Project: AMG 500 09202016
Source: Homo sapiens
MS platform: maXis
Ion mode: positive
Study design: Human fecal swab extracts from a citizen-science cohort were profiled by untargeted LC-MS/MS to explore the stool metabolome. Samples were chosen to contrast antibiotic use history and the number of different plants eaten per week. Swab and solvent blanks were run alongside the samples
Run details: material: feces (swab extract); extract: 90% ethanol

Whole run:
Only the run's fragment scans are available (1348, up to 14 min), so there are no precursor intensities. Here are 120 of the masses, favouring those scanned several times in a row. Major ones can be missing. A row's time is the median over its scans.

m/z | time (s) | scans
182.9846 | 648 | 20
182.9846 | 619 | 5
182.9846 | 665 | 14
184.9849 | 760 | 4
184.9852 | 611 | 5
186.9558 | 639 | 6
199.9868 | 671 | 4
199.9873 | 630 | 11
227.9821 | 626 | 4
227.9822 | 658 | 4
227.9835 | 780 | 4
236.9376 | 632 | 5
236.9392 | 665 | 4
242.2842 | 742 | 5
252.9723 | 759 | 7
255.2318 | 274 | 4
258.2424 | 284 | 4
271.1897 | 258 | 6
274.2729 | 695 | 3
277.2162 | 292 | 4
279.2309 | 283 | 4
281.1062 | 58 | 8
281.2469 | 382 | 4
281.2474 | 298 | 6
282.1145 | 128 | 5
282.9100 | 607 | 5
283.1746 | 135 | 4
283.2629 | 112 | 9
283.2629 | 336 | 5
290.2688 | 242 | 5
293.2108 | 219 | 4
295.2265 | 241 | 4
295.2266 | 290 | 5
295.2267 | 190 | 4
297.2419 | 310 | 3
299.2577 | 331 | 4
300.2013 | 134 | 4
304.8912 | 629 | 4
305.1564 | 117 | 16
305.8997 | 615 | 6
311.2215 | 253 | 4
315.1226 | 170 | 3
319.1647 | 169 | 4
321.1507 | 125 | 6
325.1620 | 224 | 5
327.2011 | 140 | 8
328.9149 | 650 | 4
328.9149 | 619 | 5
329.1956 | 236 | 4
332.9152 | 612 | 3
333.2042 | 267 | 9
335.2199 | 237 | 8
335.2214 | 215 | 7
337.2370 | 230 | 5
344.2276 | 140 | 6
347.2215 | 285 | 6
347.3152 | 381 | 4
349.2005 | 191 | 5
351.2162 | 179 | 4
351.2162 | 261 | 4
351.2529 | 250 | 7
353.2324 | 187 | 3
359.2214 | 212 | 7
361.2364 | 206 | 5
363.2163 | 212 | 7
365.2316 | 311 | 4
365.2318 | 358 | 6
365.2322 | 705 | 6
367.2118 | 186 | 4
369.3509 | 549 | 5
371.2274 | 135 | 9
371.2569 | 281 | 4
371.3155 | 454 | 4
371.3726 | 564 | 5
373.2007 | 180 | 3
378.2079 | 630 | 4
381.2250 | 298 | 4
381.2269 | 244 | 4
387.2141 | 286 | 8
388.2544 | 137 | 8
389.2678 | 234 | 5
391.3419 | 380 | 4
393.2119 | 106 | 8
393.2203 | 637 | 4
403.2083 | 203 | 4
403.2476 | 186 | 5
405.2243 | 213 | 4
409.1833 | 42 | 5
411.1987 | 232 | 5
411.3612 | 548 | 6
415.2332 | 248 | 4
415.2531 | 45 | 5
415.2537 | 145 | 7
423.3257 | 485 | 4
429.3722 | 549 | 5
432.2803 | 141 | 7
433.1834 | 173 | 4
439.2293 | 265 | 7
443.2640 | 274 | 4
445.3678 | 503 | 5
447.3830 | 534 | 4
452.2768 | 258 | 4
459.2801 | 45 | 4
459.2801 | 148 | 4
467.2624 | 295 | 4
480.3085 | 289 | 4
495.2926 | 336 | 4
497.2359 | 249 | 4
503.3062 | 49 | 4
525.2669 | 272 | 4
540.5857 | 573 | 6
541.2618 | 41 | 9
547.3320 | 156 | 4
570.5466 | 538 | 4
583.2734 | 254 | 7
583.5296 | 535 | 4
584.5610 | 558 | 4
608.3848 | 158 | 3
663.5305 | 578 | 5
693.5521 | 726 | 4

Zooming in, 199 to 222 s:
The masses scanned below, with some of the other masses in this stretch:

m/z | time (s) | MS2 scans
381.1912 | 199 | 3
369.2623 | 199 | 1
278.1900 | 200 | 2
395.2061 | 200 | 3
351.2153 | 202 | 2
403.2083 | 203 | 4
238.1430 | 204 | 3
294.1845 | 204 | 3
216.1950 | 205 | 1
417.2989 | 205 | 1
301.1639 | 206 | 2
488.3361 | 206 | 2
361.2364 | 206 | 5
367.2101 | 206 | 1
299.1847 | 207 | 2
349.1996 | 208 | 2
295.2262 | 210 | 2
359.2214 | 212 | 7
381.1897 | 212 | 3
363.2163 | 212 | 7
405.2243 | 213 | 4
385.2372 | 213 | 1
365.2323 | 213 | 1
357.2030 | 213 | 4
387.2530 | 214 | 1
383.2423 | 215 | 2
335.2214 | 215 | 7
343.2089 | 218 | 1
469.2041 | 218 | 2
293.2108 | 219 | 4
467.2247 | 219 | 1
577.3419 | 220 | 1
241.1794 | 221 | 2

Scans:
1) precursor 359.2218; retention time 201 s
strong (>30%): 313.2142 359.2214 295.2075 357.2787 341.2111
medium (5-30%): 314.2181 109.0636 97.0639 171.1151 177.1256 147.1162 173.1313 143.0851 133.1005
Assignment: C22H31O4+; most likely C22H30O4 as [M+H]+. No structure assigned. Likely class: Steroids and steroid derivatives.
Annotated peaks:
  97.0639 C6H9O+
  109.0636 C7H9O+
  133.1005 C10H13+
  143.0851 C11H11+
  147.1162 C11H15+
  171.1151 C13H15+
  173.1313 C13H17+
  177.1256 C12H17O+
  313.2142 C21H29O2+ (loss of CH2O2)
  341.2111 C22H29O3+ (loss of H2O)
  359.2214 C22H31O4+ (precursor)
Chance of each structure for C22H30O4 [M+H]+:
  CC(=O)C1(OC=O)CCC2C3CCC4=CC(=O)CCC4(C)C3CCC21C: 0.04
  CC1CC2C3CCC4=CC(=O)CCC4(C)C3CCC2(C)C1C(=O)C(=O)O: 0.04
  3-hydroxy-9-oxo-9,10-seco-23,24-bisnor-1,3,5-cholatrienoate, Cc1ccc(O)cc1CCC1C(=O)CCC2(C)C(C(C)C(=O)O)CCC12: 0.03
  CC(C(=O)O)C1CCC2C3CCC4=CC(=O)CCC4(C)C3CC(=O)C12C (in silico): 0.03
  other: 0.86

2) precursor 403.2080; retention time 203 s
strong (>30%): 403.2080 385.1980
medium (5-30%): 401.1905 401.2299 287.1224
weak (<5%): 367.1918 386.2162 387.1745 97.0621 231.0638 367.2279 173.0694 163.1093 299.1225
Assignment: Tentative composition C21H32NaO6+.
Annotated peaks:
  97.0621 C4H10NaO+
  163.1093 C9H16NaO+
  287.1224 C15H20NaO4+
  299.1225 C16H20NaO4+
  385.1980 C21H30NaO5+ (loss of H2O)
  387.1745 C20H28NaO6+ (loss of CH4)
  403.2080 C21H32NaO6+ (precursor)

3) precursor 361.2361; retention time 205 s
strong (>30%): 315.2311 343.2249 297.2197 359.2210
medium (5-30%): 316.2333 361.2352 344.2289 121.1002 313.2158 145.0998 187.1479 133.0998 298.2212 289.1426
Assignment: Composition C22H33O4+; not identified further.
Annotated peaks:
  121.1002 C9H13+
  133.0998 C10H13+
  145.0998 C11H13+
  187.1479 C14H19+
  289.1426 C17H21O4+ (loss of C5H12)
  297.2197 C21H29O+ (loss of CH2O2 + H2O)
  313.2158 C21H29O2+ (loss of CH4O2)
  315.2311 C21H31O2+ (loss of CH2O2)
  343.2249 C22H31O3+ (loss of H2O)
  361.2352 C22H33O4+ (precursor)

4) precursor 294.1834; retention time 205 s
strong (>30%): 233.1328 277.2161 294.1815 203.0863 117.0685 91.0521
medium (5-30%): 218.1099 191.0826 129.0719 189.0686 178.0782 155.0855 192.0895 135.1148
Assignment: Composition C20H24NO+; not identified further. A better scan would help confirm this.

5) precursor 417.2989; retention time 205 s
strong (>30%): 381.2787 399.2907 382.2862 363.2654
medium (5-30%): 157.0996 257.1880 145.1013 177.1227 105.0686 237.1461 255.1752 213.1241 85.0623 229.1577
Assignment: Composition C26H41O4+; not identified further.
Annotated peaks:
  105.0686 C8H9+
  145.1013 C11H13+
  157.0996 C12H13+
  229.1577 C16H21O+
  237.1461 C14H21O3+
  257.1880 C18H25O+
  363.2654 C26H35O+ (loss of 3 H2O)
  381.2787 C26H37O2+ (loss of 2 H2O)
  382.2862 C26H38O2+•
Chance of each structure for C26H40O4 [M+H]+:
  CC=C1C(=O)C2C(CCC3(C)C(C(C)CCC(=O)O)CCC23)C2(C)CCC(O)CC12: 0.20
  other: 0.80

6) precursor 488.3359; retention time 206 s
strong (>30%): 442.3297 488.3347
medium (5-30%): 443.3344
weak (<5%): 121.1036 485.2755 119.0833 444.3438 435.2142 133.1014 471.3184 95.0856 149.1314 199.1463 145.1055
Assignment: C29H46NO5+; most likely C29H45NO5 as [M+H]+. No structure assigned.
Annotated peaks:
  442.3297 C28H44NO3+ (loss of CH2O2)
  488.3347 C29H46NO5+ (precursor)

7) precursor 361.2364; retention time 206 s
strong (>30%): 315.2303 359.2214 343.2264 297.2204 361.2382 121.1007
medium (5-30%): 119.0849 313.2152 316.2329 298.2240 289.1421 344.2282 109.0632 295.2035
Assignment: Composition C22H33O4+; not identified further.
Annotated peaks:
  109.0632 C7H9O+
  119.0849 C9H11+
  121.1007 C9H13+
  289.1421 C17H21O4+ (loss of C5H12)
  295.2035 C21H27O+
  297.2204 C21H29O+ (loss of CH2O2 + H2O)
  313.2152 C21H29O2+ (loss of CH4O2)
  315.2303 C21H31O2+ (loss of CH2O2)
  343.2264 C22H31O3+ (loss of H2O)
  361.2382 C22H33O4+ (precursor)

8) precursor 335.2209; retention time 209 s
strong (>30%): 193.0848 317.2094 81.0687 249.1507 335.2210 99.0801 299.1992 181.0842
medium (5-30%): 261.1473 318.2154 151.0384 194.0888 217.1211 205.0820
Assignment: C20H31O4+; most likely C20H30O4 as [M+H]+. No structure assigned.
Annotated peaks:
  81.0687 C6H9+
  99.0801 C6H11O+
  151.0384 C8H7O3+
  181.0842 C10H13O3+
  193.0848 C11H13O3+
  217.1211 C14H17O2+
  261.1473 C16H21O3+ (loss of C4H10O)
  299.1992 C20H27O2+ (loss of 2 H2O)
  317.2094 C20H29O3+ (loss of H2O)
  335.2210 C20H31O4+ (precursor)

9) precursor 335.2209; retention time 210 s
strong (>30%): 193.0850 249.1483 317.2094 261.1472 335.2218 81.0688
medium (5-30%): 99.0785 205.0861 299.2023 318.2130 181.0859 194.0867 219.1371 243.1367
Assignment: C20H31O4+; most likely C20H30O4 as [M+H]+. No structure assigned.
Annotated peaks:
  81.0688 C6H9+
  181.0859 C10H13O3+
  193.0850 C11H13O3+
  219.1371 C14H19O2+
  249.1483 C15H21O3+ (loss of C5H10O)
  261.1472 C16H21O3+ (loss of C4H10O)
  317.2094 C20H29O3+ (loss of H2O)
  335.2218 C20H31O4+ (precursor)

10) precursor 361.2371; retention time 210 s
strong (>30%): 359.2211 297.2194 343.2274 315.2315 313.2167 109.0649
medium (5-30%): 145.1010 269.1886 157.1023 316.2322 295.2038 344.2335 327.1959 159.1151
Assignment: C22H33O4+; most likely C22H32O4 as [M+H]+. No structure assigned.

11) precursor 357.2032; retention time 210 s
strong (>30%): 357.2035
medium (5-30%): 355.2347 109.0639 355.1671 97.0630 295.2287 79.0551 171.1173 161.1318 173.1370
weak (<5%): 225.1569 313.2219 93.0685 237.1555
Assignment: Comes out with scan 8, and together they fit one molecule, C20H30O4, as [M+H]+ there and [M+Na]+ here. Without that clue: Small ions: 161.1318 C12H17+, 93.0685 C7H9+. No formula scored well. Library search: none.

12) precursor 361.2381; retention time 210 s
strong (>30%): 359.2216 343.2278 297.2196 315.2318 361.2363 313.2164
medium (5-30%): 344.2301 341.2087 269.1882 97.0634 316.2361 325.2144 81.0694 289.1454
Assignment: C22H33O4+; most likely C22H32O4 as [M+H]+. No structure assigned.

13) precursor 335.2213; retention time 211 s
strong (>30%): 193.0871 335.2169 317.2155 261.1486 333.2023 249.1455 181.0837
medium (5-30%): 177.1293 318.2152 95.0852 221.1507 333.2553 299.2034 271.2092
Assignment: C20H31O4+; most likely C20H30O4 as [M+H]+. No structure assigned.

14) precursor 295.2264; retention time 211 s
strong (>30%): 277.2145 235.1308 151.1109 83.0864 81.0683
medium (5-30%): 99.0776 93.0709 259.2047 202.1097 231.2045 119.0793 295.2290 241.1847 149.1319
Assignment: Composition C18H31O3+; not identified further.

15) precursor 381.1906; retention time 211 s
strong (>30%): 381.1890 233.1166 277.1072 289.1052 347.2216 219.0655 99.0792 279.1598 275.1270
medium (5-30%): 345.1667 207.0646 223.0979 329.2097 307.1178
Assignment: Tentative composition C20H29O7+.

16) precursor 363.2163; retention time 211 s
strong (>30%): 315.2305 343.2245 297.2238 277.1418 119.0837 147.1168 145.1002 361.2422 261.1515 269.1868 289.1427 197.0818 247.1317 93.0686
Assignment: C21H31O5+; most likely C21H30O5 as [M+H]+. No structure assigned.

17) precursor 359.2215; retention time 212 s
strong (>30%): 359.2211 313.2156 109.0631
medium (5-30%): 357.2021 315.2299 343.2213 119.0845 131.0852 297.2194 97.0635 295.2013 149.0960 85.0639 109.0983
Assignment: C22H31O4+; most likely C22H30O4 as [M+H]+. No structure assigned.

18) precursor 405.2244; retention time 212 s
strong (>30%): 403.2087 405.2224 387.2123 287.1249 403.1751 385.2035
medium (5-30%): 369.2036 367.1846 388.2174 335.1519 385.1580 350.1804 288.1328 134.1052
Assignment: Tentative composition C21H34NaO6+.

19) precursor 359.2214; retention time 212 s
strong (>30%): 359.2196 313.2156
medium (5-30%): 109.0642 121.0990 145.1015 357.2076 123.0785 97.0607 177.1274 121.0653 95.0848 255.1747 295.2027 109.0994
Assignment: Composition C22H31O4+; not identified further. A better scan would help confirm this.

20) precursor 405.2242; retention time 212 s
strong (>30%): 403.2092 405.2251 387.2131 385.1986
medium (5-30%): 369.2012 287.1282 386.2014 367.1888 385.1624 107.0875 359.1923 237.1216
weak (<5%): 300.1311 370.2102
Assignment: Mass differences fit H2O to 387.2131, 2 H2O to 369.2012. No formula scored well. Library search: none.

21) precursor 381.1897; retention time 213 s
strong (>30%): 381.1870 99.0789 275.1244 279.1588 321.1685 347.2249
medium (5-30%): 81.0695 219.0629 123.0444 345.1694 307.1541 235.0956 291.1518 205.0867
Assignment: Tentative composition C18H30NaO7+. A better scan would help confirm this.

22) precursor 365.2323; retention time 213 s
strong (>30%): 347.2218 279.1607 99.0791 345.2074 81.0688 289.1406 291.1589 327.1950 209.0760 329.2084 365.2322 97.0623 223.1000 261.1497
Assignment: Tentative composition C21H33O5+.

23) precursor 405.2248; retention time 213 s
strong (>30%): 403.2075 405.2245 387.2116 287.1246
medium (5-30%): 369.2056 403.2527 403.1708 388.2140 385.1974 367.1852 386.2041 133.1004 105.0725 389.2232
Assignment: Mass differences fit H2O to 387.2116. Tentative formulas, best first: C23H33O6+ 0.85. Top candidate: [M+H]+ of C23H32O6. Assuming C23H33O6+: assigned product ions: 387.2116 C23H31O5+, 369.2056 C23H29O4+, 287.1246 C17H19O4+, 133.1004 C10H13+. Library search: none.

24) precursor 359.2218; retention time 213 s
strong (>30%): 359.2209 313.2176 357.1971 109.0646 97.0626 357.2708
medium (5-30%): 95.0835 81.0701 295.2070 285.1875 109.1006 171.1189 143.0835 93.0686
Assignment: Composition C22H31O4+; not identified further.

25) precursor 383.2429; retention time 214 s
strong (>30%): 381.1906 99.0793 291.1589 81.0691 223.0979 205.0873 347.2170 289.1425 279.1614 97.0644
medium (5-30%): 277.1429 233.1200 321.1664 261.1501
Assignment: Tentative composition C21H35O6+. Another ion of the same compound would help confirm this.

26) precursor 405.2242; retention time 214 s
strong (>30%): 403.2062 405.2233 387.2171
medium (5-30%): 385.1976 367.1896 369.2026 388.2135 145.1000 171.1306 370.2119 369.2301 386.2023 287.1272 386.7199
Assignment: Mass differences fit 2 H2O to 369.2026. Small ions: 145.1000 C11H13+. No formula scored well. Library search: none.

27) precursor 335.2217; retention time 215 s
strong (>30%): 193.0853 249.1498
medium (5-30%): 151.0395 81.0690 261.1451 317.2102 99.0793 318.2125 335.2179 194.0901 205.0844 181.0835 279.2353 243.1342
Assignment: C20H31O4+; most likely C20H30O4 as [M+H]+. No structure assigned.
Annotated peaks:
  81.0690 C6H9+
  99.0793 C6H11O+
  181.0835 C10H13O3+
  193.0853 C11H13O3+
  205.0844 C12H13O3+
  261.1451 C16H21O3+ (loss of C4H10O)
  317.2102 C20H29O3+ (loss of H2O)
  335.2179 C20H31O4+ (precursor)

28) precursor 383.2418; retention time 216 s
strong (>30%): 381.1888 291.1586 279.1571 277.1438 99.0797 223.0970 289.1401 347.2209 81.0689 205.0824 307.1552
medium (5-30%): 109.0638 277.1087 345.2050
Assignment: Tentative composition C21H35O6+. This spectrum alone may not be enough to confirm it.

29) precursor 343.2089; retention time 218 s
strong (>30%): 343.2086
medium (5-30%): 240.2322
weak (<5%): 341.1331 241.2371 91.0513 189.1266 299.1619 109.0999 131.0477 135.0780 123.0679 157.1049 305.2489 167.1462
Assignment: Tentative composition C16H32NaO6+. Another ion of the same compound would help confirm this.

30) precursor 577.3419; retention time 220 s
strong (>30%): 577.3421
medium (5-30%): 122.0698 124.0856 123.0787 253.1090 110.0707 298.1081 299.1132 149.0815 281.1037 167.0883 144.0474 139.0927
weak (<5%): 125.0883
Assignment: Small ions: 124.0856 C6H10N3+, 122.0698 C6H8N3+. No formula scored well. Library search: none.

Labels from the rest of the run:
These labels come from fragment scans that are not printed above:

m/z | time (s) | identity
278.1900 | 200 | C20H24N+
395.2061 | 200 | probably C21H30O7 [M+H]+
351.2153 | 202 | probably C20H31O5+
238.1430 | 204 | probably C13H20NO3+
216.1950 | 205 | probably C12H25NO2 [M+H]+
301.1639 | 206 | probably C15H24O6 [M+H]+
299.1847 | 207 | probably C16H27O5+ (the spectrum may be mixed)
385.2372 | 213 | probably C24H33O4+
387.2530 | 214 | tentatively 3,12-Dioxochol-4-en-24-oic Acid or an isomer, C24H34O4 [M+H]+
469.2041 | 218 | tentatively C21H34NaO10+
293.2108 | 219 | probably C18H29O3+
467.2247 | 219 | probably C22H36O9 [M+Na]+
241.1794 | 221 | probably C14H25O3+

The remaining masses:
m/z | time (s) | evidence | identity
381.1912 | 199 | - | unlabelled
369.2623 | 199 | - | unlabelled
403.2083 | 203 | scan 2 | tentatively C21H32NaO6+
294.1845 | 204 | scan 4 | probably C20H24NO+
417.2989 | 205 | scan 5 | C26H41O4+
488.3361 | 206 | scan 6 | probably C29H45NO5 [M+H]+
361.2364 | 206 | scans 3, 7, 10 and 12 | probably C22H32O4 [M+H]+
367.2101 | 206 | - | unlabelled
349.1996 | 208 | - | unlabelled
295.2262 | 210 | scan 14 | probably C18H31O3+
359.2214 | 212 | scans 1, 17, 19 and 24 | probably C22H30O4 [M+H]+
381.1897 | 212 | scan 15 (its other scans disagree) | tentatively C20H29O7+
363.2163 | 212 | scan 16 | probably C21H30O5 [M+H]+
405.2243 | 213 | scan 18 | tentatively C21H34NaO6+
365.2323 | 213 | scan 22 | tentatively C21H33O5+
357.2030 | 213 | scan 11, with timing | probably [M+Na]+ of the molecule that gives 335.2214 (C20H30O4)
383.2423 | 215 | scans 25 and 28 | tentatively C21H35O6+
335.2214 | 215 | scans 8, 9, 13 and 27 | probably C20H30O4 [M+H]+
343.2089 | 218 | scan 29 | tentatively C16H32NaO6+
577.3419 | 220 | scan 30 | unlabelled

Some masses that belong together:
- At 215 s, 2 masses probably come from one molecule, C20H30O4: 335.2214 [M+H]+ and 357.2030 [M+Na]+.